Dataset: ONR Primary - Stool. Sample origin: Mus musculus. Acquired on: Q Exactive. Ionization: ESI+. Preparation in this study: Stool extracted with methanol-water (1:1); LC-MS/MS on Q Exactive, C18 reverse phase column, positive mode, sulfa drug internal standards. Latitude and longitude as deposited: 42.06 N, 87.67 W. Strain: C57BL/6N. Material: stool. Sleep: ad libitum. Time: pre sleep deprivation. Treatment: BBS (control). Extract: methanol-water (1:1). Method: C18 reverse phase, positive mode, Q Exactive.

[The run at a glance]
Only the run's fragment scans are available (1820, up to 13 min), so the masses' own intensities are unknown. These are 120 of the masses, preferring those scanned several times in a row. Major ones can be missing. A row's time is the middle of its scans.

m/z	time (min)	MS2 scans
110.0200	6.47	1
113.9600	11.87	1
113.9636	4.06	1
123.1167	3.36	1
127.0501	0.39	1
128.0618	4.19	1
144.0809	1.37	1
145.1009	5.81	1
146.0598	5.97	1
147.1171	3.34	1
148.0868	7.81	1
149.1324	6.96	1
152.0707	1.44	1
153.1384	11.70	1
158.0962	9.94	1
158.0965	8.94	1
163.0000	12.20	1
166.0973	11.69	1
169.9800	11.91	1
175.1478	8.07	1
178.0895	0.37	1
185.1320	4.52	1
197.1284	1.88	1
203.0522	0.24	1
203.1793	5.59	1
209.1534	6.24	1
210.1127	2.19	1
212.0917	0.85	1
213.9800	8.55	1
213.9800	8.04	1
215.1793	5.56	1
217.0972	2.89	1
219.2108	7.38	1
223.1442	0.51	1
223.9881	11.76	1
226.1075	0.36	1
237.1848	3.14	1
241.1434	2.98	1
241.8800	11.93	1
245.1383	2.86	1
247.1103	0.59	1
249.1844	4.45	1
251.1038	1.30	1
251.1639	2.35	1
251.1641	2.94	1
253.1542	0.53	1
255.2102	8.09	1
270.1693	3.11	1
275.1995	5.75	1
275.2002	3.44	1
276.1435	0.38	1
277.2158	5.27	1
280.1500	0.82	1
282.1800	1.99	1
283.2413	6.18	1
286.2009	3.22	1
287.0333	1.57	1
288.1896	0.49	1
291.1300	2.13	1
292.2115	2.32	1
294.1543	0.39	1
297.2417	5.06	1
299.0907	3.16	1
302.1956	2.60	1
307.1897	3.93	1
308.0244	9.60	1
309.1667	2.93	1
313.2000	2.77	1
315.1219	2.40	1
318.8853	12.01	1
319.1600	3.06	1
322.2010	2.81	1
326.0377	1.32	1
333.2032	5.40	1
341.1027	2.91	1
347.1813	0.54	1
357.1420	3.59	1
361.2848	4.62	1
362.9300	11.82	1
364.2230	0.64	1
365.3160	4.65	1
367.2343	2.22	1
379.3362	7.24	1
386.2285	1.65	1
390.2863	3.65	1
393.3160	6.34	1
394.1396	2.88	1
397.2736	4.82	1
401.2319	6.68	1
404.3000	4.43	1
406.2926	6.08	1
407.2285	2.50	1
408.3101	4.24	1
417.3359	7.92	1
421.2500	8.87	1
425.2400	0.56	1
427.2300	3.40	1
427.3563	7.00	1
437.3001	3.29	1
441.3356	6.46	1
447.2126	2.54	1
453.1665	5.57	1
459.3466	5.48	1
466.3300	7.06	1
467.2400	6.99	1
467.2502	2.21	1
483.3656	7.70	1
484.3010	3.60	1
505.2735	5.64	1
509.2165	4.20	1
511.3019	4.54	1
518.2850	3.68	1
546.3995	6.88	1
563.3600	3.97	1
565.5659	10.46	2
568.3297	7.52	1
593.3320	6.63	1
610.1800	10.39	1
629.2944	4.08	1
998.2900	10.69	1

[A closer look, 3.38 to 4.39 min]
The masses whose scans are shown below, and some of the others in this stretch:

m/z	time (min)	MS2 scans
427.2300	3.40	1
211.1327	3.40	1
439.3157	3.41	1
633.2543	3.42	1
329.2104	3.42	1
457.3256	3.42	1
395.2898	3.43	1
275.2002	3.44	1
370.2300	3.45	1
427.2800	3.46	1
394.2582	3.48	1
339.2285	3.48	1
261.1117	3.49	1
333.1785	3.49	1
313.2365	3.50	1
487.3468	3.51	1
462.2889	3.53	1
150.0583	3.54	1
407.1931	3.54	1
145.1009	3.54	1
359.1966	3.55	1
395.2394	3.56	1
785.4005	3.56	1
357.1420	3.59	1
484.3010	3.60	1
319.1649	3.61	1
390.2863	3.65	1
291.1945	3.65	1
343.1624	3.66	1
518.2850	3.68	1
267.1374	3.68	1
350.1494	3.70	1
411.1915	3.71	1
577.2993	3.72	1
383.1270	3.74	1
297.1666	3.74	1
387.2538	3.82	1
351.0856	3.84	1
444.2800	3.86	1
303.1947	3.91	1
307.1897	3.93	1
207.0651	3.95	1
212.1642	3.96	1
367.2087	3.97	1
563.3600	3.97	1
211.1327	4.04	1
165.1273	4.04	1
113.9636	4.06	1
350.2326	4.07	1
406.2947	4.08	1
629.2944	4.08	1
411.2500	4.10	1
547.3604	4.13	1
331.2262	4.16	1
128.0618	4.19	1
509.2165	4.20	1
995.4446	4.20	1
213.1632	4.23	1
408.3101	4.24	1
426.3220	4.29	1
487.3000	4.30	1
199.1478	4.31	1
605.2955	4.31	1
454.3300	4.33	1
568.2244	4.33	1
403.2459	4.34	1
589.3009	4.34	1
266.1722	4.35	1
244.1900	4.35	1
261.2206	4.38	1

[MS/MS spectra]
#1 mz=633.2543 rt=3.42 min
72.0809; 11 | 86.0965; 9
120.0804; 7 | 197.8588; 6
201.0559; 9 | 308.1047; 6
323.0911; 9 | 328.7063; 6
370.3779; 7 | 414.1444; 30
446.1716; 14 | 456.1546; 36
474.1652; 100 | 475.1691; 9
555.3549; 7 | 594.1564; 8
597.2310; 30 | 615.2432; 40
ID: C33H37N4O9+; most likely C33H36N4O9 as [M+H]+. No structure assigned. (p = 0.75).
Fragment ions: 615.2432 = C33H35N4O8+ (H2O lost); 474.1652 = C26H24N3O6+; 456.1546 = C26H22N3O5+; 446.1716 = C25H24N3O5+; 414.1444 = C24H20N3O4+; 120.0804 = C8H10N+; 86.0965 = C5H12N+; 72.0809 = C4H10N+

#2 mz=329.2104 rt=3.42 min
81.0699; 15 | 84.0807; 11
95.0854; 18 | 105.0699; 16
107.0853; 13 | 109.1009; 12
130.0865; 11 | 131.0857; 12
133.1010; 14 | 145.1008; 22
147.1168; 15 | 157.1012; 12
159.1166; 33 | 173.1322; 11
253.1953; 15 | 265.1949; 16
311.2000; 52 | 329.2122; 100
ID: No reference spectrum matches. Formula: undetermined. Mass differences fit H2O to 311.2000, CH2O2 + H2O to 265.1949. By mass alone: 173.1322 C13H17+, 159.1166 C12H15+, 157.1012 C12H13+, 147.1168 C11H15+, 145.1008 C11H13+, 133.1010 C10H13+, 131.0857 C10H11+, 109.1009 C8H13+, 107.0853 C8H11+, 105.0699 C8H9+, 95.0854 C7H11+, 84.0807 C5H10N+, 81.0699 C6H9+.

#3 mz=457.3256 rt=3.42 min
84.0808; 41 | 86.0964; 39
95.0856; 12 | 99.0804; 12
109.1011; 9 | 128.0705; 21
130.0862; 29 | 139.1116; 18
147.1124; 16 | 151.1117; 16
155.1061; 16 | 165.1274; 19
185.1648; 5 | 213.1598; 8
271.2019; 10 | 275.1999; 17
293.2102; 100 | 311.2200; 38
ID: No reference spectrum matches. Formula: undetermined. By mass alone: 165.1274 C11H17O+, 151.1117 C10H15O+, 147.1124 C6H15N2O2+, 139.1116 C9H15O+, 130.0862 C6H12NO2+, 128.0705 C6H10NO2+, 109.1011 C8H13+, 99.0804 C6H11O+, 95.0856 C7H11+, 86.0964 C5H12N+, 84.0808 C5H10N+.

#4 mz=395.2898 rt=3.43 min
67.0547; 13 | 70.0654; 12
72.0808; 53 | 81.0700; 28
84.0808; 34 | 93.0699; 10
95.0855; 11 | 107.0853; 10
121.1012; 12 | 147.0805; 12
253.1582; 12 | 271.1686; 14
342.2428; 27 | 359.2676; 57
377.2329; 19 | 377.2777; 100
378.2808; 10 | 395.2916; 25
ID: C22H39N2O4+; most likely C22H38N2O4 as [M+H]+. No structure assigned. (p = 0.89).
Fragment ions: 395.2916 = C22H39N2O4+ precursor; 359.2676 = C22H35N2O2+ (2 H2O lost); 342.2428 = C22H32NO2+ (2 H2O + NH3 lost); 147.0805 = C10H11O+; 121.1012 = C9H13+; 107.0853 = C8H11+; 95.0855 = C7H11+; 93.0699 = C7H9+; 84.0808 = C5H10N+; 81.0700 = C6H9+; 72.0808 = C4H10N+; 70.0654 = C4H8N+; 67.0547 = C5H7+

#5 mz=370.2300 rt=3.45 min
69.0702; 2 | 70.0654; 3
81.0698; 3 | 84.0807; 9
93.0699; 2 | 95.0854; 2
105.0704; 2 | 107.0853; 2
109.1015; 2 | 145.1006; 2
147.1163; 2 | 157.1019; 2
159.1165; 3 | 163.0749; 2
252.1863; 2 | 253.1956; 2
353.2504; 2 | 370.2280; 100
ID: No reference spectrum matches. Formula: undetermined. By mass alone: 159.1165 C12H15+, 147.1163 C11H15+, 145.1006 C11H13+, 109.1015 C8H13+, 107.0853 C8H11+, 105.0704 C8H9+, 95.0854 C7H11+, 93.0699 C7H9+, 84.0807 C5H10N+, 81.0698 C6H9+, 70.0654 C4H8N+, 69.0702 C5H9+.

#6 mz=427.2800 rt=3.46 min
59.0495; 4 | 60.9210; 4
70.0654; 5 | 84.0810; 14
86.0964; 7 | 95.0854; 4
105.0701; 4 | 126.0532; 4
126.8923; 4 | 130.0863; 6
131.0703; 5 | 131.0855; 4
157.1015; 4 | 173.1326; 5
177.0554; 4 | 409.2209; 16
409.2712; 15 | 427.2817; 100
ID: C22H39N2O6+; most likely C11H19NO3 as [2M+H]+. No structure assigned. Another ion of the same compound would help confirm this. (p = 0.71).
Fragment ions: 427.2817 = C22H39N2O6+ precursor; 409.2712 = C22H37N2O5+ (H2O lost); 177.0554 = C10H9O3+; 173.1326 = C13H17+; 157.1015 = C12H13+; 131.0855 = C10H11+; 131.0703 = C6H11O3+; 130.0863 = C6H12NO2+; 105.0701 = C8H9+; 95.0854 = C7H11+; 86.0964 = C5H12N+; 84.0810 = C5H10N+; 70.0654 = C4H8N+; 59.0495 = C3H7O+

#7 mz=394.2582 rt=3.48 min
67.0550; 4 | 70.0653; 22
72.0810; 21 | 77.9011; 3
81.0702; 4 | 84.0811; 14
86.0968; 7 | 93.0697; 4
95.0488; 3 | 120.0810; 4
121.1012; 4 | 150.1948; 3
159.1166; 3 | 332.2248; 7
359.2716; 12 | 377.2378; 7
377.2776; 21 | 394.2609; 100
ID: Best ion formula, uncertain: C22H36NO5+. (p = 0.63).
Fragment ions: 394.2609 = C22H36NO5+ precursor; 159.1166 = C12H15+; 121.1012 = C9H13+; 120.0810 = C8H10N+; 95.0488 = C6H7O+; 93.0697 = C7H9+; 86.0968 = C5H12N+; 84.0811 = C5H10N+; 81.0702 = C6H9+; 72.0810 = C4H10N+; 70.0653 = C4H8N+; 67.0550 = C5H7+

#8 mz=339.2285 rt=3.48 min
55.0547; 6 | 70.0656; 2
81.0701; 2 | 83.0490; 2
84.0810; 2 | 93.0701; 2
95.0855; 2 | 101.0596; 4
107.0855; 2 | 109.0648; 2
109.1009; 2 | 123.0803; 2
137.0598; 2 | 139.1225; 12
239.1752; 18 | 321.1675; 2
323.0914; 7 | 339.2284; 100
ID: Best ion formula, uncertain: C18H31N2O4+. This scan alone may not settle the call. (p = 0.82).
Fragment ions: 339.2284 = C18H31N2O4+ precursor; 239.1752 = C13H23N2O2+; 139.1225 = C8H15N2+; 137.0598 = C8H9O2+; 123.0803 = C8H11O+; 109.1009 = C8H13+; 109.0648 = C7H9O+; 107.0855 = C8H11+; 101.0596 = C5H9O2+; 95.0855 = C7H11+; 93.0701 = C7H9+; 84.0810 = C5H10N+; 83.0490 = C5H7O+; 81.0701 = C6H9+; 70.0656 = C4H8N+; 55.0547 = C4H7+

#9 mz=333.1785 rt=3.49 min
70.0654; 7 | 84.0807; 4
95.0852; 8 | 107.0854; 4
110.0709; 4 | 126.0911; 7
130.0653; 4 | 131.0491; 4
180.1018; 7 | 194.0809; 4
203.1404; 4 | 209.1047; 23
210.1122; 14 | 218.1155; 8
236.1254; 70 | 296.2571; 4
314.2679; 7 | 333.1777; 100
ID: C16H26N2NaO4+; most likely C16H26N2O4 as [M+Na]+. No structure assigned. This scan alone may not settle the call. (p = 0.86).
Fragment ions: 333.1777 = C16H26N2NaO4+ precursor; 236.1254 = C11H19NNaO3+ (C5H7NO lost); 218.1155 = C11H17NNaO2+; 210.1122 = C11H16NO3+; 209.1047 = C11H15NO3+•; 203.1404 = C12H20NaO+; 194.0809 = C10H12NO3+; 180.1018 = C10H14NO2+; 131.0491 = C9H7O+; 130.0653 = C9H8N+; 126.0911 = C7H12NO+; 107.0854 = C8H11+; 95.0852 = C7H11+; 84.0807 = C5H10N+; 70.0654 = C4H8N+

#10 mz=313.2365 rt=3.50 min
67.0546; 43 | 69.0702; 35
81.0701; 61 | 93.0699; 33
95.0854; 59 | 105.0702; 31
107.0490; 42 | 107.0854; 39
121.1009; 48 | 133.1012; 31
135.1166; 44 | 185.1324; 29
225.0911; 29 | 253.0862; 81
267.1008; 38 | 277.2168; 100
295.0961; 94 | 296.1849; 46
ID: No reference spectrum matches. Formula: undetermined. Mass differences fit 2 H2O to 277.2168. By mass alone: 135.1166 C10H15+, 121.1009 C9H13+, 107.0854 C8H11+, 107.0490 C7H7O+, 105.0702 C8H9+, 95.0854 C7H11+, 93.0699 C7H9+, 81.0701 C6H9+, 69.0702 C5H9+, 67.0546 C5H7+.

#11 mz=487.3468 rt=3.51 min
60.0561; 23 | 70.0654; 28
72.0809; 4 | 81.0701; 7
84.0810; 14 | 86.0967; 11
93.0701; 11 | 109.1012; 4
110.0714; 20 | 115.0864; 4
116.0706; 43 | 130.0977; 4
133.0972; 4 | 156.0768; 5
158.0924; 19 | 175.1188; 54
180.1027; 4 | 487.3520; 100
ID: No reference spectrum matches. Formula: undetermined. By mass alone: 158.0924 C6H12N3O2+, 156.0768 C6H10N3O2+, 133.0972 C5H13N2O2+, 116.0706 C5H10NO2+, 115.0864 C5H11N2O+, 110.0714 C5H8N3+, 109.1012 C8H13+, 93.0701 C7H9+, 86.0967 C5H12N+, 84.0810 C5H10N+, 81.0701 C6H9+, 72.0809 C4H10N+, 70.0654 C4H8N+.

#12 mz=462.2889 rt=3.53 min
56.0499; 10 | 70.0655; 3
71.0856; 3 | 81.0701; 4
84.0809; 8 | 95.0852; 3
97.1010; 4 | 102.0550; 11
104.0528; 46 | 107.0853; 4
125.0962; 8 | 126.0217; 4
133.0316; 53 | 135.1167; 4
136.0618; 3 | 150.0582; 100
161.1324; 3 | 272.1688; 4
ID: Best ion formula, uncertain: C23H44NO6S+. (p = 0.72).
Fragment ions: 150.0582 = C5H12NO2S+; 135.1167 = C10H15+; 133.0316 = C5H9O2S+; 125.0962 = C8H13O+; 107.0853 = C8H11+; 104.0528 = C4H10NS+; 102.0550 = C4H8NO2+; 97.1010 = C7H13+; 84.0809 = C5H10N+; 81.0701 = C6H9+; 56.0499 = C3H6N+

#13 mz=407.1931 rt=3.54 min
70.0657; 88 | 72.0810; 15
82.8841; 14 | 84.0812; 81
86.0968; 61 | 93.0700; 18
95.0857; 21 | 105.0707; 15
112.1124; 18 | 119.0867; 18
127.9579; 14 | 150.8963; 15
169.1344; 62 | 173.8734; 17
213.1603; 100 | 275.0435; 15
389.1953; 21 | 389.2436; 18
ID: C22H28N2NaO4+; most likely C22H28N2O4 as [M+Na]+. No structure assigned. Another ion of the same compound would help confirm this. (p = 0.89).
Fragment ions: 213.1603 = C11H21N2O2+; 169.1344 = C9H17N2O+; 112.1124 = C7H14N+; 105.0707 = C8H9+; 95.0857 = C7H11+; 93.0700 = C7H9+; 86.0968 = C5H12N+; 84.0812 = C5H10N+; 72.0810 = C4H10N+; 70.0657 = C4H8N+

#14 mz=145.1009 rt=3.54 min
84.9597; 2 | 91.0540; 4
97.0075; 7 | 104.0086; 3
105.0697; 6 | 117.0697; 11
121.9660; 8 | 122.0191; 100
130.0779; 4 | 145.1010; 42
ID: Composition C11H13+; not identified further. Some main peaks are unassigned, so the spectrum may be mixed.

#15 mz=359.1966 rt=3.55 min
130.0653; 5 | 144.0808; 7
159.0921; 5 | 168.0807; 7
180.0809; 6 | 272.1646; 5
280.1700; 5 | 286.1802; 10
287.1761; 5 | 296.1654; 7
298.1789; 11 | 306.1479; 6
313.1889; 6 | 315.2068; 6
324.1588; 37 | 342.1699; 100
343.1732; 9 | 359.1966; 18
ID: C20H27N2O4+; most likely C20H26N2O4 as [M+H]+. No structure assigned. (p = 0.90).
Fragment ions: 359.1966 = C20H27N2O4+ precursor; 342.1699 = C20H24NO4+ (NH3 lost); 324.1588 = C20H22NO3+ (H2O + NH3 lost); 315.2068 = C19H27N2O2+ (CO2 lost); 306.1479 = C20H20NO2+ (2 H2O + NH3 lost); 298.1789 = C19H24NO2+ (CH3NO2 lost); 296.1654 = C19H22NO2+ (CH5NO2 lost); 287.1761 = C17H23N2O2+ (C3H4O2 lost); 286.1802 = C18H24NO2+ (C2H3NO2 lost); 280.1700 = C19H22NO+ (CH5NO3 lost); 272.1646 = C17H22NO2+ (C3H5NO2 lost); 180.0809 = C13H10N+; 168.0807 = C12H10N+; 159.0921 = C10H11N2+; 144.0808 = C10H10N+; 130.0653 = C9H8N+
Candidates for C20H26N2O4 [M+H]+, with the chance of each: O=C(O)CCCCCCCC1NC(C(=O)O)Cc2c1[nH]c1ccccc21 (in silico) (17%); none of these (83%)

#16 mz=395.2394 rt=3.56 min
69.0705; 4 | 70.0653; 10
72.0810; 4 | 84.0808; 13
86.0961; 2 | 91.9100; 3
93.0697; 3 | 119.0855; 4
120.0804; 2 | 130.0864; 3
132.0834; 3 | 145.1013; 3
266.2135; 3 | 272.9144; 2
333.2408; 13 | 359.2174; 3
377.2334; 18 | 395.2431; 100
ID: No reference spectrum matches. Formula: undetermined. Mass differences fit 2 H2O to 359.2174. By mass alone: 145.1013 C11H13+, 130.0864 C6H12NO2+, 120.0804 C8H10N+, 119.0855 C9H11+, 93.0697 C7H9+, 86.0961 C5H12N+, 84.0808 C5H10N+, 72.0810 C4H10N+, 70.0653 C4H8N+, 69.0705 C5H9+.

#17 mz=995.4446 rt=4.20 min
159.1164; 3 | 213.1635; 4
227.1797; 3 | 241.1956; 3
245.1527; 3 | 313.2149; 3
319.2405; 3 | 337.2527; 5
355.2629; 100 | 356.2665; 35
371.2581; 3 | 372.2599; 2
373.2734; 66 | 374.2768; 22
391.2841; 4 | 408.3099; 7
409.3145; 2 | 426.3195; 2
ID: C48H76NaO16S2+; most likely C24H38O8S as [2M+Na]+. No structure assigned. (p = 0.92). Class: Steroids and steroid derivatives. Another ion of the same compound would help confirm this.
Fragment ions: 373.2734 = C24H37O3+; 213.1635 = C16H21+

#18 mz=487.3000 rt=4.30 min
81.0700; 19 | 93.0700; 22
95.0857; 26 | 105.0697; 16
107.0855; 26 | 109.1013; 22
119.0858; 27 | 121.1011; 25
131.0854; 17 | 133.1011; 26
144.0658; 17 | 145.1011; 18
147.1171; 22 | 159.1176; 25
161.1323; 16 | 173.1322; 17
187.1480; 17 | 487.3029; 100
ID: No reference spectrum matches. Ranked ion formulas (unconfirmed): C24H43N2O8+, score 0.58. Under C24H43N2O8+: assigned ions: 187.1480 C14H19+, 173.1322 C13H17+, 161.1323 C12H17+, 159.1176 C12H15+, 147.1171 C11H15+, 145.1011 C11H13+, 144.0658 C6H10NO3+, 133.1011 C10H13+, 131.0854 C10H11+, 121.1011 C9H13+, 119.0858 C9H11+, 109.1013 C8H13+, 107.0855 C8H11+, 105.0697 C8H9+, 95.0857 C7H11+, 93.0700 C7H9+, 81.0700 C6H9+.

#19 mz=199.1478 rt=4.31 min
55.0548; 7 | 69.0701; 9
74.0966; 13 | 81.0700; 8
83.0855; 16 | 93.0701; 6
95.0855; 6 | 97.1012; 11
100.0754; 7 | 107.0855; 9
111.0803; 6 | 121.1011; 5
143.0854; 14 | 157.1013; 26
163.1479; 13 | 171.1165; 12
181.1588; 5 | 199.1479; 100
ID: Composition C15H19+; not identified further. (p = 0.99).
Fragment ions: 199.1479 = C15H19+ precursor; 171.1165 = C13H15+ (C2H4 lost); 157.1013 = C12H13+ (C3H6 lost); 143.0854 = C11H11+ (C4H8 lost); 121.1011 = C9H13+ (C6H6 lost); 107.0855 = C8H11+ (C7H8 lost); 97.1012 = C7H13+; 95.0855 = C7H11+; 93.0701 = C7H9+; 83.0855 = C6H11+; 81.0700 = C6H9+; 69.0701 = C5H9+; 55.0548 = C4H7+

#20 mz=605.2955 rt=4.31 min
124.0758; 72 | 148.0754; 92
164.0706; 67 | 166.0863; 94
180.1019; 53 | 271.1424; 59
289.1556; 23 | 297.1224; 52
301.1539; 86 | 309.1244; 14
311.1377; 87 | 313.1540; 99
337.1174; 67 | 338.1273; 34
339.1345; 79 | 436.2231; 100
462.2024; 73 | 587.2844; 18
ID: C33H41N4O7+; most likely C33H40N4O7 as [M+H]+. No structure assigned. (p = 0.96). Class: Tetrapyrroles and derivatives.
Fragment ions: 587.2844 = C33H39N4O6+ (H2O lost); 462.2024 = C26H28N3O5+; 436.2231 = C25H30N3O4+; 339.1345 = C19H19N2O4+; 338.1273 = C22H16N3O+; 337.1174 = C19H17N2O4+; 313.1540 = C18H21N2O3+; 311.1377 = C18H19N2O3+; 309.1244 = C18H17N2O3+; 301.1539 = C17H21N2O3+; 297.1224 = C17H17N2O3+; 289.1556 = C16H21N2O3+; 271.1424 = C13H21NO5+•; 180.1019 = C10H14NO2+; 166.0863 = C9H12NO2+; 164.0706 = C9H10NO2+; 148.0754 = C9H10NO+; 124.0758 = C7H10NO+

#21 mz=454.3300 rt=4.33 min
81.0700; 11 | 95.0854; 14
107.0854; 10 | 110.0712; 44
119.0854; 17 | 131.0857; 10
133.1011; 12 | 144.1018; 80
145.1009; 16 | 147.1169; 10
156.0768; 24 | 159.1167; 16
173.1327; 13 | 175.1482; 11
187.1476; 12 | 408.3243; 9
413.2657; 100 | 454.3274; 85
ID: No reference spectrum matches. Formula: undetermined. By mass alone: 173.1327 C13H17+, 159.1167 C12H15+, 156.0768 C6H10N3O2+, 147.1169 C11H15+, 145.1009 C11H13+, 144.1018 C7H14NO2+, 133.1011 C10H13+, 131.0857 C10H11+, 119.0854 C9H11+, 110.0712 C5H8N3+, 107.0854 C8H11+, 95.0854 C7H11+, 81.0700 C6H9+.

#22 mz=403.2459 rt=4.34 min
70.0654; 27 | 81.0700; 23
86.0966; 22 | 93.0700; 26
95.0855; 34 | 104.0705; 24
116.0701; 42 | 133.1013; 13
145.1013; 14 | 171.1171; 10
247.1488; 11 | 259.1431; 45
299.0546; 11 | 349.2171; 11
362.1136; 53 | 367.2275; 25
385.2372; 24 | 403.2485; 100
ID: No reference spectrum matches. Formula: undetermined. By mass alone: 171.1171 C13H15+, 145.1013 C11H13+, 133.1013 C10H13+, 116.0701 C5H10NO2+, 104.0705 C4H10NO2+, 95.0855 C7H11+, 93.0700 C7H9+, 86.0966 C5H12N+, 81.0700 C6H9+, 70.0654 C4H8N+.

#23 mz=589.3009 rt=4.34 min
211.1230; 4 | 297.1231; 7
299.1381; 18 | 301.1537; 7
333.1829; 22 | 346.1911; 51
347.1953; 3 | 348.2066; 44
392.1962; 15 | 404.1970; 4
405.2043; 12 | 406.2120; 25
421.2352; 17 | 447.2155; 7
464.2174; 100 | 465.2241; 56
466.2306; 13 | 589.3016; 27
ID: C33H41N4O6+; most likely C33H40N4O6 as [M+H]+. No structure assigned. (p = 0.85). Class: Tetrapyrroles and derivatives.
Fragment ions: 589.3016 = C33H41N4O6+ precursor; 465.2241 = C26H31N3O5+•; 464.2174 = C26H30N3O5+; 447.2155 = C28H31O5+; 406.2120 = C24H28N3O3+; 392.1962 = C23H26N3O3+; 348.2066 = C22H26N3O+; 346.1911 = C22H24N3O+; 333.1829 = C21H23N3O+•; 301.1537 = C17H21N2O3+; 299.1381 = C17H19N2O3+; 297.1231 = C17H17N2O3+
Candidates for C33H40N4O6 [M+H]+, with the chance of each: CC=C1C(=CC2=NC(=Cc3[nH]c(CC4NC(=O)C(CC)=C4C)c(C)c3CCC(=O)O)C(CCC(=O)O)=C2C)NC(=O)C1C (in silico) (10%); none of these (90%)

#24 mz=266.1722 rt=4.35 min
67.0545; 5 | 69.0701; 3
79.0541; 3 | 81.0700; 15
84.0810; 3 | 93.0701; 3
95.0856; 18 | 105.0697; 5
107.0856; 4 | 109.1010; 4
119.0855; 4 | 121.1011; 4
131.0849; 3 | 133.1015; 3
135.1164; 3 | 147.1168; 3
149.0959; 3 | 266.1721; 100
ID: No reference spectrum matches. Formula: undetermined. By mass alone: 109.1010 C8H13+, 95.0856 C7H11+, 84.0810 C5H10N+, 81.0700 C6H9+, 69.0701 C5H9+, 67.0545 C5H7+.

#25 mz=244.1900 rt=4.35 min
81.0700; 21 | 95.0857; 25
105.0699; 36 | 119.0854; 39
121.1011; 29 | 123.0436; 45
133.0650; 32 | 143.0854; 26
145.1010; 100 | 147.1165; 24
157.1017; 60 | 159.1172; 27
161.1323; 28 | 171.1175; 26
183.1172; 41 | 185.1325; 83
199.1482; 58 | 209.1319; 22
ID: Best ion formula, uncertain: C13H26NO3+. Another ion of the same compound would help confirm this. (p = 0.78).
Fragment ions: 161.1323 = C12H17+; 159.1172 = C12H15+; 147.1165 = C11H15+; 145.1010 = C11H13+; 133.0650 = C9H9O+; 123.0436 = C7H7O2+; 121.1011 = C9H13+; 119.0854 = C9H11+; 105.0699 = C8H9+; 95.0857 = C7H11+; 81.0700 = C6H9+

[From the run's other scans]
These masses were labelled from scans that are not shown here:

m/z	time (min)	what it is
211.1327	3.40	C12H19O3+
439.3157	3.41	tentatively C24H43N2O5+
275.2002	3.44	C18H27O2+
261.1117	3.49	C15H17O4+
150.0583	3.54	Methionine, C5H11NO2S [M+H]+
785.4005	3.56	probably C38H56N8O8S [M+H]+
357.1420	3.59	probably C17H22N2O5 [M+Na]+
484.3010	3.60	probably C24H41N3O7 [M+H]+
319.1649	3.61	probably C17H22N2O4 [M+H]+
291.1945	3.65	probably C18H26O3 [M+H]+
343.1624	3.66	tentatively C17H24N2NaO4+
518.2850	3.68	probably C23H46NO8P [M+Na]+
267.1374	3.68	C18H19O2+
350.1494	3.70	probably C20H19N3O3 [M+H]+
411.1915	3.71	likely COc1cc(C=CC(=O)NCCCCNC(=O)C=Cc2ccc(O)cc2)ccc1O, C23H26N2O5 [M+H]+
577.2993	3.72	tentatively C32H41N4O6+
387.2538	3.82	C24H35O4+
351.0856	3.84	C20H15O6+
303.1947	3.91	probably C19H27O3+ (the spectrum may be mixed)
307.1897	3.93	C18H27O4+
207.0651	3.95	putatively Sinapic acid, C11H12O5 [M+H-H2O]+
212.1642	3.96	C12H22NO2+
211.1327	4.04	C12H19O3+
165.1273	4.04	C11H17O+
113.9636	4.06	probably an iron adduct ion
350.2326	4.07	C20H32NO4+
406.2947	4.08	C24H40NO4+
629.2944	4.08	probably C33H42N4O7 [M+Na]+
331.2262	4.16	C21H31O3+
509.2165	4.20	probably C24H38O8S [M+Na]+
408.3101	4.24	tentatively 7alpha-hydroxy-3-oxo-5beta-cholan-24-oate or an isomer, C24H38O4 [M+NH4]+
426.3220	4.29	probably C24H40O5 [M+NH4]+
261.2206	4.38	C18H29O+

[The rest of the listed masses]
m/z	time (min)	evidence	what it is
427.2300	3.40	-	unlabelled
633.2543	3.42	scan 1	probably C33H36N4O9 [M+H]+
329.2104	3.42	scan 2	unlabelled
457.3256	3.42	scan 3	unlabelled
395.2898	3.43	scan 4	probably C22H38N2O4 [M+H]+
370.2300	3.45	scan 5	unlabelled
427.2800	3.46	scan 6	probably C11H19NO3 [2M+H]+
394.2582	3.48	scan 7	tentatively C22H36NO5+
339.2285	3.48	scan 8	tentatively C18H31N2O4+
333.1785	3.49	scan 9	probably C16H26N2O4 [M+Na]+
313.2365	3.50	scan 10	unlabelled
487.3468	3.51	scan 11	unlabelled
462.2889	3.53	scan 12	tentatively C23H44NO6S+
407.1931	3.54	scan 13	probably C22H28N2O4 [M+Na]+
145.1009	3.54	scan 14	probably C11H13+ (the spectrum may be mixed)
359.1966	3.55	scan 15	probably C20H26N2O4 [M+H]+
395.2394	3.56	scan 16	unlabelled
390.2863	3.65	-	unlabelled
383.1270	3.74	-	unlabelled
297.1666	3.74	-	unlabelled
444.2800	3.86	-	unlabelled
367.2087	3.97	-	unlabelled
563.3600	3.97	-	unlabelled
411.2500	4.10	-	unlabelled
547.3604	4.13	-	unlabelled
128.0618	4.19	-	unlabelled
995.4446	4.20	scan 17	probably C24H38O8S [2M+Na]+
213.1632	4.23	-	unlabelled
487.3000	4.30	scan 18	unlabelled
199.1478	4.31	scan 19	C15H19+
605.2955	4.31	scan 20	probably C33H40N4O7 [M+H]+
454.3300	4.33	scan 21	unlabelled
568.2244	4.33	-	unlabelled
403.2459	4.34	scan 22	unlabelled
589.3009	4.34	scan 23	probably C33H40N4O6 [M+H]+
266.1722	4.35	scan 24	unlabelled
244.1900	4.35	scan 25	tentatively C13H26NO3+